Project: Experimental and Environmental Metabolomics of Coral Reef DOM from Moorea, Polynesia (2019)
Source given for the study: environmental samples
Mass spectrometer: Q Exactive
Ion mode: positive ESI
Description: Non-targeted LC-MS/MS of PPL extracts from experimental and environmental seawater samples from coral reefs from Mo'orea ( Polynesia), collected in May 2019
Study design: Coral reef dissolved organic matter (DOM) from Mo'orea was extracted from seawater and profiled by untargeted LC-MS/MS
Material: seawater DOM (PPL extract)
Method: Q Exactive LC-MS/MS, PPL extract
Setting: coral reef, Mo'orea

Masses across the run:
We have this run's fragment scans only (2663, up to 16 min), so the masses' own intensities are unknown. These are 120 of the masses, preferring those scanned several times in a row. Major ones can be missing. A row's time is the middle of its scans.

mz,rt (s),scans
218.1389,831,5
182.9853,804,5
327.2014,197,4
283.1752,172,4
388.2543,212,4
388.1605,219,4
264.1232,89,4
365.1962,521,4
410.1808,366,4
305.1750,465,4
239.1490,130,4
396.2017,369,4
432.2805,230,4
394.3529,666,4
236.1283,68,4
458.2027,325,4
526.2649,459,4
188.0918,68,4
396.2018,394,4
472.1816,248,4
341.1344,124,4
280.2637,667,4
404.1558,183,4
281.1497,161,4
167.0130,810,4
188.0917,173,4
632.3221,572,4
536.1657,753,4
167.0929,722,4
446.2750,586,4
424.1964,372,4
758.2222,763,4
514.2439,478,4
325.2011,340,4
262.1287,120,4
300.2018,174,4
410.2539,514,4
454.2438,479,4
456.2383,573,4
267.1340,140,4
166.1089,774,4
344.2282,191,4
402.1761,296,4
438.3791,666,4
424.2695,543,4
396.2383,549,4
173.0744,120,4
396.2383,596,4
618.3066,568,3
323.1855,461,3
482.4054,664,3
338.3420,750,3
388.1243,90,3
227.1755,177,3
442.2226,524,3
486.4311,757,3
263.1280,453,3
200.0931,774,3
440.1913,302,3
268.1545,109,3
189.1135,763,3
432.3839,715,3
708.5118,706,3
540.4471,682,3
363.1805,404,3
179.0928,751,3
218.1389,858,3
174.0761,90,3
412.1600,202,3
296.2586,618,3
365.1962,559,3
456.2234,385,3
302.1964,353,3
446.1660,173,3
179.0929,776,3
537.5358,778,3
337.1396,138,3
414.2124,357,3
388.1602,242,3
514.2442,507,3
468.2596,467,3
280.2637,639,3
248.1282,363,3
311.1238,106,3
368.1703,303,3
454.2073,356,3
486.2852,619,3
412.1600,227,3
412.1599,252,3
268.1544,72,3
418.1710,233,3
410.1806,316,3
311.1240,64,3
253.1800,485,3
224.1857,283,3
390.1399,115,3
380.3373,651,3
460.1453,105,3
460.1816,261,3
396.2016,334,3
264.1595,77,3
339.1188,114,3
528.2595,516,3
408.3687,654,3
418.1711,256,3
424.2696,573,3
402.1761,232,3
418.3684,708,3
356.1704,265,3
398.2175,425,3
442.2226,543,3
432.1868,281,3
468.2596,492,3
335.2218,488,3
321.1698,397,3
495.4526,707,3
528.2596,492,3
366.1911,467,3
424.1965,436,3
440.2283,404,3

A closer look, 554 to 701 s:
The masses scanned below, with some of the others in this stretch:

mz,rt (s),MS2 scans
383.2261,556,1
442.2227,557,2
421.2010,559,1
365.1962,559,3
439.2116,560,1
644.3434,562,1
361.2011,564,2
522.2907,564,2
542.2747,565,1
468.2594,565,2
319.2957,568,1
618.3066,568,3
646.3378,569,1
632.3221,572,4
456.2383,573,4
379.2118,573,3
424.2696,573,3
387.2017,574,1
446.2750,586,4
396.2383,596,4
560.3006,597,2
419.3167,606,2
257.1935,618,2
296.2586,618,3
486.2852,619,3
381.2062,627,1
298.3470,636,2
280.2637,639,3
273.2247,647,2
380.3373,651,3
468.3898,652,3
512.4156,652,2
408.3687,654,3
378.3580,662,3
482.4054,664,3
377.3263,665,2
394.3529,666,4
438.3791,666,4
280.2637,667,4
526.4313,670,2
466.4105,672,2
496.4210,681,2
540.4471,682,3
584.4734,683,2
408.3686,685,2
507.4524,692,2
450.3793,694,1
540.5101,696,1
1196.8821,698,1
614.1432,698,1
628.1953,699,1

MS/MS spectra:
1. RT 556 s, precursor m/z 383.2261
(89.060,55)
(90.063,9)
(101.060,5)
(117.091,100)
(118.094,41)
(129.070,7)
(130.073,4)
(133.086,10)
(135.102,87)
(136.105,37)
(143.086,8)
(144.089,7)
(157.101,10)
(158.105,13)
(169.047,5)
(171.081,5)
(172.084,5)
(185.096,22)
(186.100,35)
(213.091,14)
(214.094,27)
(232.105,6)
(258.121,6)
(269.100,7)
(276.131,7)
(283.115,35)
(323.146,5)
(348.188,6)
Ion formula probably C20H32NO6+. The selected precursor is its M+1 isotope peak. Estimated probability 0.58.

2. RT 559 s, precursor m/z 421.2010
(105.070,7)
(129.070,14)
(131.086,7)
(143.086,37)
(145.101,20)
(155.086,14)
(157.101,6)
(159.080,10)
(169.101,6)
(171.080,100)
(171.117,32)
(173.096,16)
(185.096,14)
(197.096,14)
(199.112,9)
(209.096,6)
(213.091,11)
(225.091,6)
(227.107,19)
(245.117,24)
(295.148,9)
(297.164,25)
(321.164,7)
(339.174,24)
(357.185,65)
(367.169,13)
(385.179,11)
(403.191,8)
The ion is C26H29O5+. Estimated probability 1.00.
Annotated peaks:
- 403.191 C26H27O4+ (H2O lost)
- 385.179 C26H25O3+ (2 H2O lost)
- 367.169 C26H23O2+ (3 H2O lost)
- 357.185 C25H25O2+ (CH2O2 + H2O lost)
- 339.174 C25H23O+
- 321.164 C25H21+
- 297.164 C23H21+ (C3H8O5 lost)
- 295.148 C23H19+
- 245.117 C15H17O3+ (C11H12O2 lost)
- 227.107 C15H15O2+ (C11H14O3 lost)
- 225.091 C15H13O2+ (C11H16O3 lost)
- 213.091 C14H13O2+
- 209.096 C15H13O+
- 199.112 C14H15O+
- 197.096 C14H13O+
- 185.096 C13H13O+
- 173.096 C12H13O+
- 171.117 C13H15+
- 171.080 C12H11O+
- 169.101 C13H13+
- 159.080 C11H11O+
- 157.101 C12H13+
- 155.086 C12H11+
- 145.101 C11H13+
- 143.086 C11H11+
- 131.086 C10H11+
- 129.070 C10H9+
- 105.070 C8H9+

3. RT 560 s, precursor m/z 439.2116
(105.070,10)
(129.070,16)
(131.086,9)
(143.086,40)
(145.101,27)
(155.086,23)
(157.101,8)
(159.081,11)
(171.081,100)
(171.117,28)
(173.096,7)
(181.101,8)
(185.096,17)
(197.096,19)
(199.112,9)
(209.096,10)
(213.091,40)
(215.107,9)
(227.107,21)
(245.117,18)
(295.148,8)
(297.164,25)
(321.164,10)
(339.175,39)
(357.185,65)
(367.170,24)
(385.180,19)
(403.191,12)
The ion is C26H31O6+. Estimated probability 0.99.
Annotated peaks:
- 403.191 C26H27O4+ (2 H2O lost)
- 385.180 C26H25O3+ (3 H2O lost)
- 367.170 C26H23O2+
- 357.185 C25H25O2+
- 339.175 C25H23O+
- 321.164 C25H21+
- 297.164 C23H21+
- 295.148 C23H19+
- 245.117 C15H17O3+ (C11H14O3 lost)
- 227.107 C15H15O2+
- 215.107 C14H15O2+
- 213.091 C14H13O2+
- 209.096 C15H13O+
- 199.112 C14H15O+
- 197.096 C14H13O+
- 185.096 C13H13O+
- 181.101 C14H13+
- 173.096 C12H13O+
- 171.117 C13H15+
- 171.081 C12H11O+
- 159.081 C11H11O+
- 157.101 C12H13+
- 155.086 C12H11+
- 145.101 C11H13+
- 143.086 C11H11+
- 131.086 C10H11+
- 129.070 C10H9+
- 105.070 C8H9+

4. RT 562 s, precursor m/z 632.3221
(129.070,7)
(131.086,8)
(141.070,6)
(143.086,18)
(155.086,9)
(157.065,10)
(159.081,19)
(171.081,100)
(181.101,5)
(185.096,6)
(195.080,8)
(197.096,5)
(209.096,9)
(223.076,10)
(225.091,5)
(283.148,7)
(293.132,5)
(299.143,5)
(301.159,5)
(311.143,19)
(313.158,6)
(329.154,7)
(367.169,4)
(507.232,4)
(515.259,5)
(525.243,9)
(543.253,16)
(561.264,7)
C37H46NO8+; most likely C37H42O8 as [M+NH4]+. No structure assigned. Estimated probability 0.90.
Annotated peaks:
- 561.264 C37H37O5+
- 543.253 C37H35O4+
- 515.259 C36H35O3+
- 367.169 C26H23O2+
- 329.154 C23H21O2+
- 313.158 C23H21O+
- 311.143 C23H19O+
- 301.159 C22H21O+
- 299.143 C22H19O+
- 293.132 C23H17+
- 283.148 C22H19+
- 225.091 C15H13O2+
- 223.076 C15H11O2+
- 209.096 C15H13O+
- 197.096 C14H13O+
- 195.080 C14H11O+
- 185.096 C13H13O+
- 181.101 C14H13+
- 171.081 C12H11O+
- 159.081 C11H11O+
- 157.065 C11H9O+
- 155.086 C12H11+
- 143.086 C11H11+
- 141.070 C11H9+
- 131.086 C10H11+
- 129.070 C10H9+

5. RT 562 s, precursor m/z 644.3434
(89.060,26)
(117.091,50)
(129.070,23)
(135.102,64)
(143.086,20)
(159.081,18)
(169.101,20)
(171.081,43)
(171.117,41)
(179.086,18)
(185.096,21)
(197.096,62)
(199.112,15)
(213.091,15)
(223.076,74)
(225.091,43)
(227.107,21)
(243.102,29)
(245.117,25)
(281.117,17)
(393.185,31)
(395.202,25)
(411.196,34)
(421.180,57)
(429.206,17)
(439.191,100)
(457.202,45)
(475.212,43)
By mass alone: 171.117 C13H15+, 169.101 C13H13+, 143.086 C11H11+, 135.102 C6H15O3+, 129.070 C10H9+, 117.091 C6H13O2+, 89.060 C4H9O2+. Possible markers: 89.060 (polyethylene glycol unit). No confident formula. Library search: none.

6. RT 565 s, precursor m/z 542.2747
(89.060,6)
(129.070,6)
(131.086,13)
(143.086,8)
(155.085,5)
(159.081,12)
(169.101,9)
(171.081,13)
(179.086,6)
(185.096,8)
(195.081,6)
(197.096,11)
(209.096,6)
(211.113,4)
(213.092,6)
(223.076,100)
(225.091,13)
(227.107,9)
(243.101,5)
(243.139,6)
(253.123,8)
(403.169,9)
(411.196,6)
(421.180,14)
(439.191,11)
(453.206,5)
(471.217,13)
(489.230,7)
C30H40NO8+; most likely C30H36O8 as [M+NH4]+. No structure assigned. Estimated probability 0.90.
Annotated peaks:
- 471.217 C30H31O5+
- 453.206 C30H29O4+
- 439.191 C29H27O4+
- 411.196 C28H27O3+
- 253.123 C17H17O2+
- 243.139 C16H19O2+
- 243.101 C15H15O3+
- 227.107 C15H15O2+
- 225.091 C15H13O2+
- 223.076 C15H11O2+
- 213.092 C14H13O2+
- 211.113 C15H15O+
- 209.096 C15H13O+
- 197.096 C14H13O+
- 195.081 C14H11O+
- 185.096 C13H13O+
- 179.086 C14H11+
- 171.081 C12H11O+
- 169.101 C13H13+
- 159.081 C11H11O+
- 155.085 C12H11+
- 143.086 C11H11+
- 131.086 C10H11+
- 129.070 C10H9+

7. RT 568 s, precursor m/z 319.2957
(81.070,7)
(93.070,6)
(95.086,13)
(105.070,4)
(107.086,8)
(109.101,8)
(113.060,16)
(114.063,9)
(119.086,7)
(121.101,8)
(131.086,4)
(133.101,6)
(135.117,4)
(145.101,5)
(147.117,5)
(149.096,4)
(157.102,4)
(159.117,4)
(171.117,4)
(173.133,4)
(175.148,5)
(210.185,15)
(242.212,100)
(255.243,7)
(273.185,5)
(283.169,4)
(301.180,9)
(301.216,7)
The ion is C17H39N2O3+. Another ion of the same compound would help confirm this. Estimated probability 0.96.
Annotated peaks:
- 255.243 C15H31N2O+
- 242.212 C14H28NO2+
- 175.148 C13H19+
- 173.133 C13H17+
- 159.117 C12H15+
- 147.117 C11H15+
- 145.101 C11H13+
- 133.101 C10H13+
- 121.101 C9H13+
- 119.086 C9H11+
- 113.060 C6H9O2+
- 109.101 C8H13+
- 107.086 C8H11+
- 105.070 C8H9+
- 95.086 C7H11+
- 93.070 C7H9+
- 81.070 C6H9+

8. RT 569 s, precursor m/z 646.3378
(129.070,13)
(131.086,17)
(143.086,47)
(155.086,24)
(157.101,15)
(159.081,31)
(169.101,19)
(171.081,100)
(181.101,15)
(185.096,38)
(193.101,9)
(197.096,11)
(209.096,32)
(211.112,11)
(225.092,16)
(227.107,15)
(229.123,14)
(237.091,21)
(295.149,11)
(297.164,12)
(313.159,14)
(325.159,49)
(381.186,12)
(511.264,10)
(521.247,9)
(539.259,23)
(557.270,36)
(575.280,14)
C38H48NO8+; most likely C38H44O8 as [M+NH4]+. No structure assigned. Estimated probability 0.84.
Annotated peaks:
- 575.280 C38H39O5+
- 557.270 C38H37O4+
- 511.264 C37H35O2+
- 381.186 C27H25O2+
- 325.159 C24H21O+
- 313.159 C23H21O+
- 297.164 C23H21+
- 295.149 C23H19+
- 237.091 C16H13O2+
- 229.123 C15H17O2+
- 227.107 C15H15O2+
- 225.092 C15H13O2+
- 211.112 C15H15O+
- 209.096 C15H13O+
- 197.096 C14H13O+
- 193.101 C15H13+
- 185.096 C13H13O+
- 181.101 C14H13+
- 171.081 C12H11O+
- 169.101 C13H13+
- 159.081 C11H11O+
- 157.101 C12H13+
- 155.086 C12H11+
- 143.086 C11H11+
- 131.086 C10H11+
- 129.070 C10H9+

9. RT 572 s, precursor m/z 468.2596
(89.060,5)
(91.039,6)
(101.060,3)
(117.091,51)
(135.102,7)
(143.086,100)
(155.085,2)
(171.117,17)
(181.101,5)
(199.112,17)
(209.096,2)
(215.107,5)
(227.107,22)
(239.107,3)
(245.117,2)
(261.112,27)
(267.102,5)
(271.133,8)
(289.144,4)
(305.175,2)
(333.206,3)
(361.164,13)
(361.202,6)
Ion formula probably C24H38NO8+. Estimated probability 0.72.
Annotated peaks:
- 361.202 C21H29O5+ (C3H9NO3 lost)
- 261.112 C15H17O4+
- 227.107 C15H15O2+
- 215.107 C14H15O2+
- 199.112 C14H15O+
- 181.101 C14H13+
- 171.117 C13H15+
- 143.086 C11H11+
- 135.102 C6H15O3+
- 117.091 C6H13O2+
- 91.039 C3H7O3+
- 89.060 C4H9O2+

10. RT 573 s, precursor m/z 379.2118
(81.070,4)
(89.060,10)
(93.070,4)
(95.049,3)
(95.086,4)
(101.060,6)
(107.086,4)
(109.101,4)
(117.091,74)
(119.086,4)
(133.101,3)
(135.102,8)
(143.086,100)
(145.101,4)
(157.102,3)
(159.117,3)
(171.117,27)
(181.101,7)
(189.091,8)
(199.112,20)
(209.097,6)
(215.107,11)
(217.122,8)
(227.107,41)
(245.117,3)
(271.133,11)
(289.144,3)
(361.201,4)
C21H31O6+; most likely C21H30O6 as [M+H]+. No structure assigned. Estimated probability 0.86.
Annotated peaks:
- 217.122 C14H17O2+ (C7H14O4 lost)
- 215.107 C14H15O2+ (C7H16O4 lost)
- 199.112 C14H15O+ (C7H16O5 lost)
- 189.091 C12H13O2+ (C9H18O4 lost)
- 181.101 C14H13+
- 171.117 C13H15+
- 145.101 C11H13+
- 143.086 C11H11+
- 135.102 C6H15O3+
- 117.091 C6H13O2+
- 107.086 C8H11+
- 101.060 C5H9O2+
- 81.070 C6H9+

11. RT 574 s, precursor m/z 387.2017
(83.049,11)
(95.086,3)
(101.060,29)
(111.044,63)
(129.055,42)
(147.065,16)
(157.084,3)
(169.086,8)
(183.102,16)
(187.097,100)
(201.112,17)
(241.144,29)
C19H31O8+; most likely C19H30O8 as [M+H]+. No structure assigned. Estimated probability 0.88.
Annotated peaks:
- 241.144 C13H21O4+ (C6H10O4 lost)
- 201.112 C10H17O4+ (C9H14O4 lost)
- 187.097 C9H15O4+
- 183.102 C10H15O3+
- 169.086 C9H13O3+
- 147.065 C6H11O4+
- 129.055 C6H9O3+
- 111.044 C6H7O2+
- 101.060 C5H9O2+
- 83.049 C5H7O+

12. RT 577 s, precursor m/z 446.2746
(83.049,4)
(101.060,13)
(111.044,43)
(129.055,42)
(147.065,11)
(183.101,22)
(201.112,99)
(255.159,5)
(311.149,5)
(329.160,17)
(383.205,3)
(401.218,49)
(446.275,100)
Ion formula probably C22H40NO8+. May be an in-source fragment. Estimated probability 0.72.
Annotated peaks:
- 446.275 C22H40NO8+ precursor
- 401.218 C20H33O8+ (C2H7N lost)
- 329.160 C16H25O7+ (C6H15NO lost)
- 255.159 C14H23O4+ (C8H17NO4 lost)
- 201.112 C10H17O4+
- 183.101 C10H15O3+
- 147.065 C6H11O4+
- 129.055 C6H9O3+
- 111.044 C6H7O2+
- 101.060 C5H9O2+

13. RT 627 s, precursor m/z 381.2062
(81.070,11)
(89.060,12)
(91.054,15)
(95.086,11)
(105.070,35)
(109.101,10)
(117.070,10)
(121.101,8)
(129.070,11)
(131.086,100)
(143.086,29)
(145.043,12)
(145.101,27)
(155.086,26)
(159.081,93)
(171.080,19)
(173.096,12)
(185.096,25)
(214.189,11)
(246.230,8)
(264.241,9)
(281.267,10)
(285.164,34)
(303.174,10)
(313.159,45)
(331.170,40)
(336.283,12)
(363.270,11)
C24H29O4+; most likely C24H28O4 as [M+H]+. No structure assigned. Estimated probability 0.86.
Annotated peaks:
- 331.170 C23H23O2+
- 313.159 C23H21O+
- 303.174 C22H23O+ (C2H6O3 lost)
- 285.164 C22H21+
- 185.096 C13H13O+ (C11H16O3 lost)
- 173.096 C12H13O+
- 171.080 C12H11O+
- 159.081 C11H11O+
- 155.086 C12H11+
- 145.101 C11H13+
- 143.086 C11H11+
- 131.086 C10H11+
- 129.070 C10H9+
- 121.101 C9H13+
- 117.070 C9H9+
- 109.101 C8H13+
- 105.070 C8H9+
- 95.086 C7H11+
- 91.054 C7H7+
- 81.070 C6H9+

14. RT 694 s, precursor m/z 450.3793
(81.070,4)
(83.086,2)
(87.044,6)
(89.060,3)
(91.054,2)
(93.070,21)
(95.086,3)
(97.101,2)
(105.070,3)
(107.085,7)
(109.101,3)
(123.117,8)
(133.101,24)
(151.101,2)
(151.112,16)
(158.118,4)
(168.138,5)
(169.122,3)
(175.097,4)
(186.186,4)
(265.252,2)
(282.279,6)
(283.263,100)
C24H52NO6+; most likely C24H48O6 as [M+NH4]+. No structure assigned. Much of the strong signal is not assigned to this ion.

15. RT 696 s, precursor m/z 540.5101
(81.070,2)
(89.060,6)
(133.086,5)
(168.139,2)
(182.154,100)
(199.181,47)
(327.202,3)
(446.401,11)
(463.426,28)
By mass alone: 133.086 C6H13O3+, 89.060 C4H9O2+. Ranked ion formulas (unconfirmed): C32H66N3O3+ 0.41. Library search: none.

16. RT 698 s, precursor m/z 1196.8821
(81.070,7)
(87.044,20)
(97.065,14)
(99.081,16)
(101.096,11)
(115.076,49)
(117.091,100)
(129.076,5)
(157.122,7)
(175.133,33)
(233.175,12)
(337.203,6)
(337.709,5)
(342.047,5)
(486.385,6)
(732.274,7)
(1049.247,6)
[M+NH4]+ of C60H122O21; best candidate, uncertain: CC(O)COC(C)COC(C)COC(C)COC(C)COC(C)COC(C)COC(C)COC(C)COC(C)COC(C)COC(C)COC(C)COC(C)COC(C)COC(C)COC(C)COC(C)COC(C)COC(C)CO. Estimated probability 0.64.
Annotated peaks:
- 233.175 C12H25O4+
- 175.133 C9H19O3+
- 157.122 C9H17O2+
- 117.091 C6H13O2+
- 115.076 C6H11O2+
- 101.096 C6H13O+
- 99.081 C6H11O+
- 97.065 C6H9O+
- 87.044 C4H7O2+
- 81.070 C6H9+
Structure candidates for C60H122O21 [M+NH4]+, most likely first:
- 0.64 CC(O)COC(C)COC(C)COC(C)COC(C)COC(C)COC(C)COC(C)COC(C)COC(C)COC(C)COC(C)COC(C)COC(C)COC(C)COC(C)COC(C)COC(C)COC(C)COC(C)CO
- 0.36 not listed

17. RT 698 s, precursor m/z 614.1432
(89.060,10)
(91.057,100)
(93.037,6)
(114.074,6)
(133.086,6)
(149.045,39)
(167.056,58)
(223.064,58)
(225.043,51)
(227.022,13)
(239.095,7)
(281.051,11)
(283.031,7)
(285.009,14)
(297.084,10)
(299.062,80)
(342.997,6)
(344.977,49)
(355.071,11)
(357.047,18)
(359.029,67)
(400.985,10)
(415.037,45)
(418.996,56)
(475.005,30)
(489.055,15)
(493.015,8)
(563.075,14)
By mass alone: 149.045 C5H9O5+, 133.086 C6H13O3+, 89.060 C4H9O2+. No confident formula. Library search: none.

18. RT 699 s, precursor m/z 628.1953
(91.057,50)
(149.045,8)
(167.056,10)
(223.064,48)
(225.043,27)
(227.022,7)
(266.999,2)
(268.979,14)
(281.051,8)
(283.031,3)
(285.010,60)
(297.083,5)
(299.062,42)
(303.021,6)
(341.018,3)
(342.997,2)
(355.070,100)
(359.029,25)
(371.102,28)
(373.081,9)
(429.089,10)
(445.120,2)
Likely siloxane background ion. Estimated probability 0.95.

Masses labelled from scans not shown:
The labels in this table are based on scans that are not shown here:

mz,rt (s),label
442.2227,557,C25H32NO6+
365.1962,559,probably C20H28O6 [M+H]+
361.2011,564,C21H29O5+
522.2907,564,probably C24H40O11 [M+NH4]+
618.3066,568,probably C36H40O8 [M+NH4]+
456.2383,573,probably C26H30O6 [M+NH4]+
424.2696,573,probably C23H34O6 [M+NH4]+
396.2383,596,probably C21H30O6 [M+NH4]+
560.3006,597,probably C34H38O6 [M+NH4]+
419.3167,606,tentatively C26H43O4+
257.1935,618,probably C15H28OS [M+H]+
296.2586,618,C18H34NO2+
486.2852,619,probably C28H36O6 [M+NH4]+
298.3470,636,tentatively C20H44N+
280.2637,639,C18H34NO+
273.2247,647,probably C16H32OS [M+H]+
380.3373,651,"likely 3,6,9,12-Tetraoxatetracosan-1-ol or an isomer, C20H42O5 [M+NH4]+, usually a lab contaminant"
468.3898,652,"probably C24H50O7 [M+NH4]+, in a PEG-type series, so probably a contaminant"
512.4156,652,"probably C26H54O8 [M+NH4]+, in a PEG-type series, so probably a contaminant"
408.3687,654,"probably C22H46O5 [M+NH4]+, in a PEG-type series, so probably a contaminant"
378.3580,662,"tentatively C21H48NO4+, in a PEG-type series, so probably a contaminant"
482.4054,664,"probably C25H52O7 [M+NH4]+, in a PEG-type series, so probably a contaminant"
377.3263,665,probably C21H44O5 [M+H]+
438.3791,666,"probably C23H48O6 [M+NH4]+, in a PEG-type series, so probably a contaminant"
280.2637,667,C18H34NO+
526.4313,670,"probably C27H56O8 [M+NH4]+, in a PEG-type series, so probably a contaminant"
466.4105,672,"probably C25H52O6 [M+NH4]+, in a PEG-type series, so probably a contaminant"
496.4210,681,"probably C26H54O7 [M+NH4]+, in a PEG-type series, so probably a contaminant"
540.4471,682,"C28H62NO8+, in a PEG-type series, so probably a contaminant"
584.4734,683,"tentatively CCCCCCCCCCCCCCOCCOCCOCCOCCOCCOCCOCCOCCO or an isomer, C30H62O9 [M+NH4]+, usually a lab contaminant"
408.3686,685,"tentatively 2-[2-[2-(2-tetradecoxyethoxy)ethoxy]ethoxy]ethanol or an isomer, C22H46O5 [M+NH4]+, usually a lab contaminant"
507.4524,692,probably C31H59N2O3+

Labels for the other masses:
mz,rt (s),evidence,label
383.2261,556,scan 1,perhaps an isotope peak of C20H32NO6+
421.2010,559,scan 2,C26H29O5+
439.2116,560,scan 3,C26H31O6+
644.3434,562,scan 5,unlabelled
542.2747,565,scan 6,probably C30H36O8 [M+NH4]+
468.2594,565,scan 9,tentatively C24H38NO8+
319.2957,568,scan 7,probably C17H39N2O3+
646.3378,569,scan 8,probably C38H44O8 [M+NH4]+
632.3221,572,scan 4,probably C37H42O8 [M+NH4]+
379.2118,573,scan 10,probably C21H30O6 [M+H]+
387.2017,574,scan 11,probably C19H30O8 [M+H]+
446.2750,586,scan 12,tentatively C22H40NO8+
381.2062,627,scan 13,probably C24H28O4 [M+H]+
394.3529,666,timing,probably [M+NH4]+ of the molecule that gives 377.3263 (C21H44O5)
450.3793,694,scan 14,probably C24H48O6 [M+NH4]+ (the spectrum may be mixed)
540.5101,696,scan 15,unlabelled
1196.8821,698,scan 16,"tentatively CC(O)COC(C)COC(C)COC(C)COC(C)COC(C)COC(C)COC(C)COC(C)COC(C)COC(C)COC(C)COC(C)COC(C)COC(C)COC(C)COC(C)COC(C)COC(C)COC(C)CO, C60H122O21 [M+NH4]+, usually a lab contaminant"
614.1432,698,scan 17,unlabelled
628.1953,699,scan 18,probably a siloxane background ion

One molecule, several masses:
- At 665 s, 2 masses probably come from one molecule, C21H44O5: 377.3263 [M+H]+ and 394.3529 [M+NH4]+.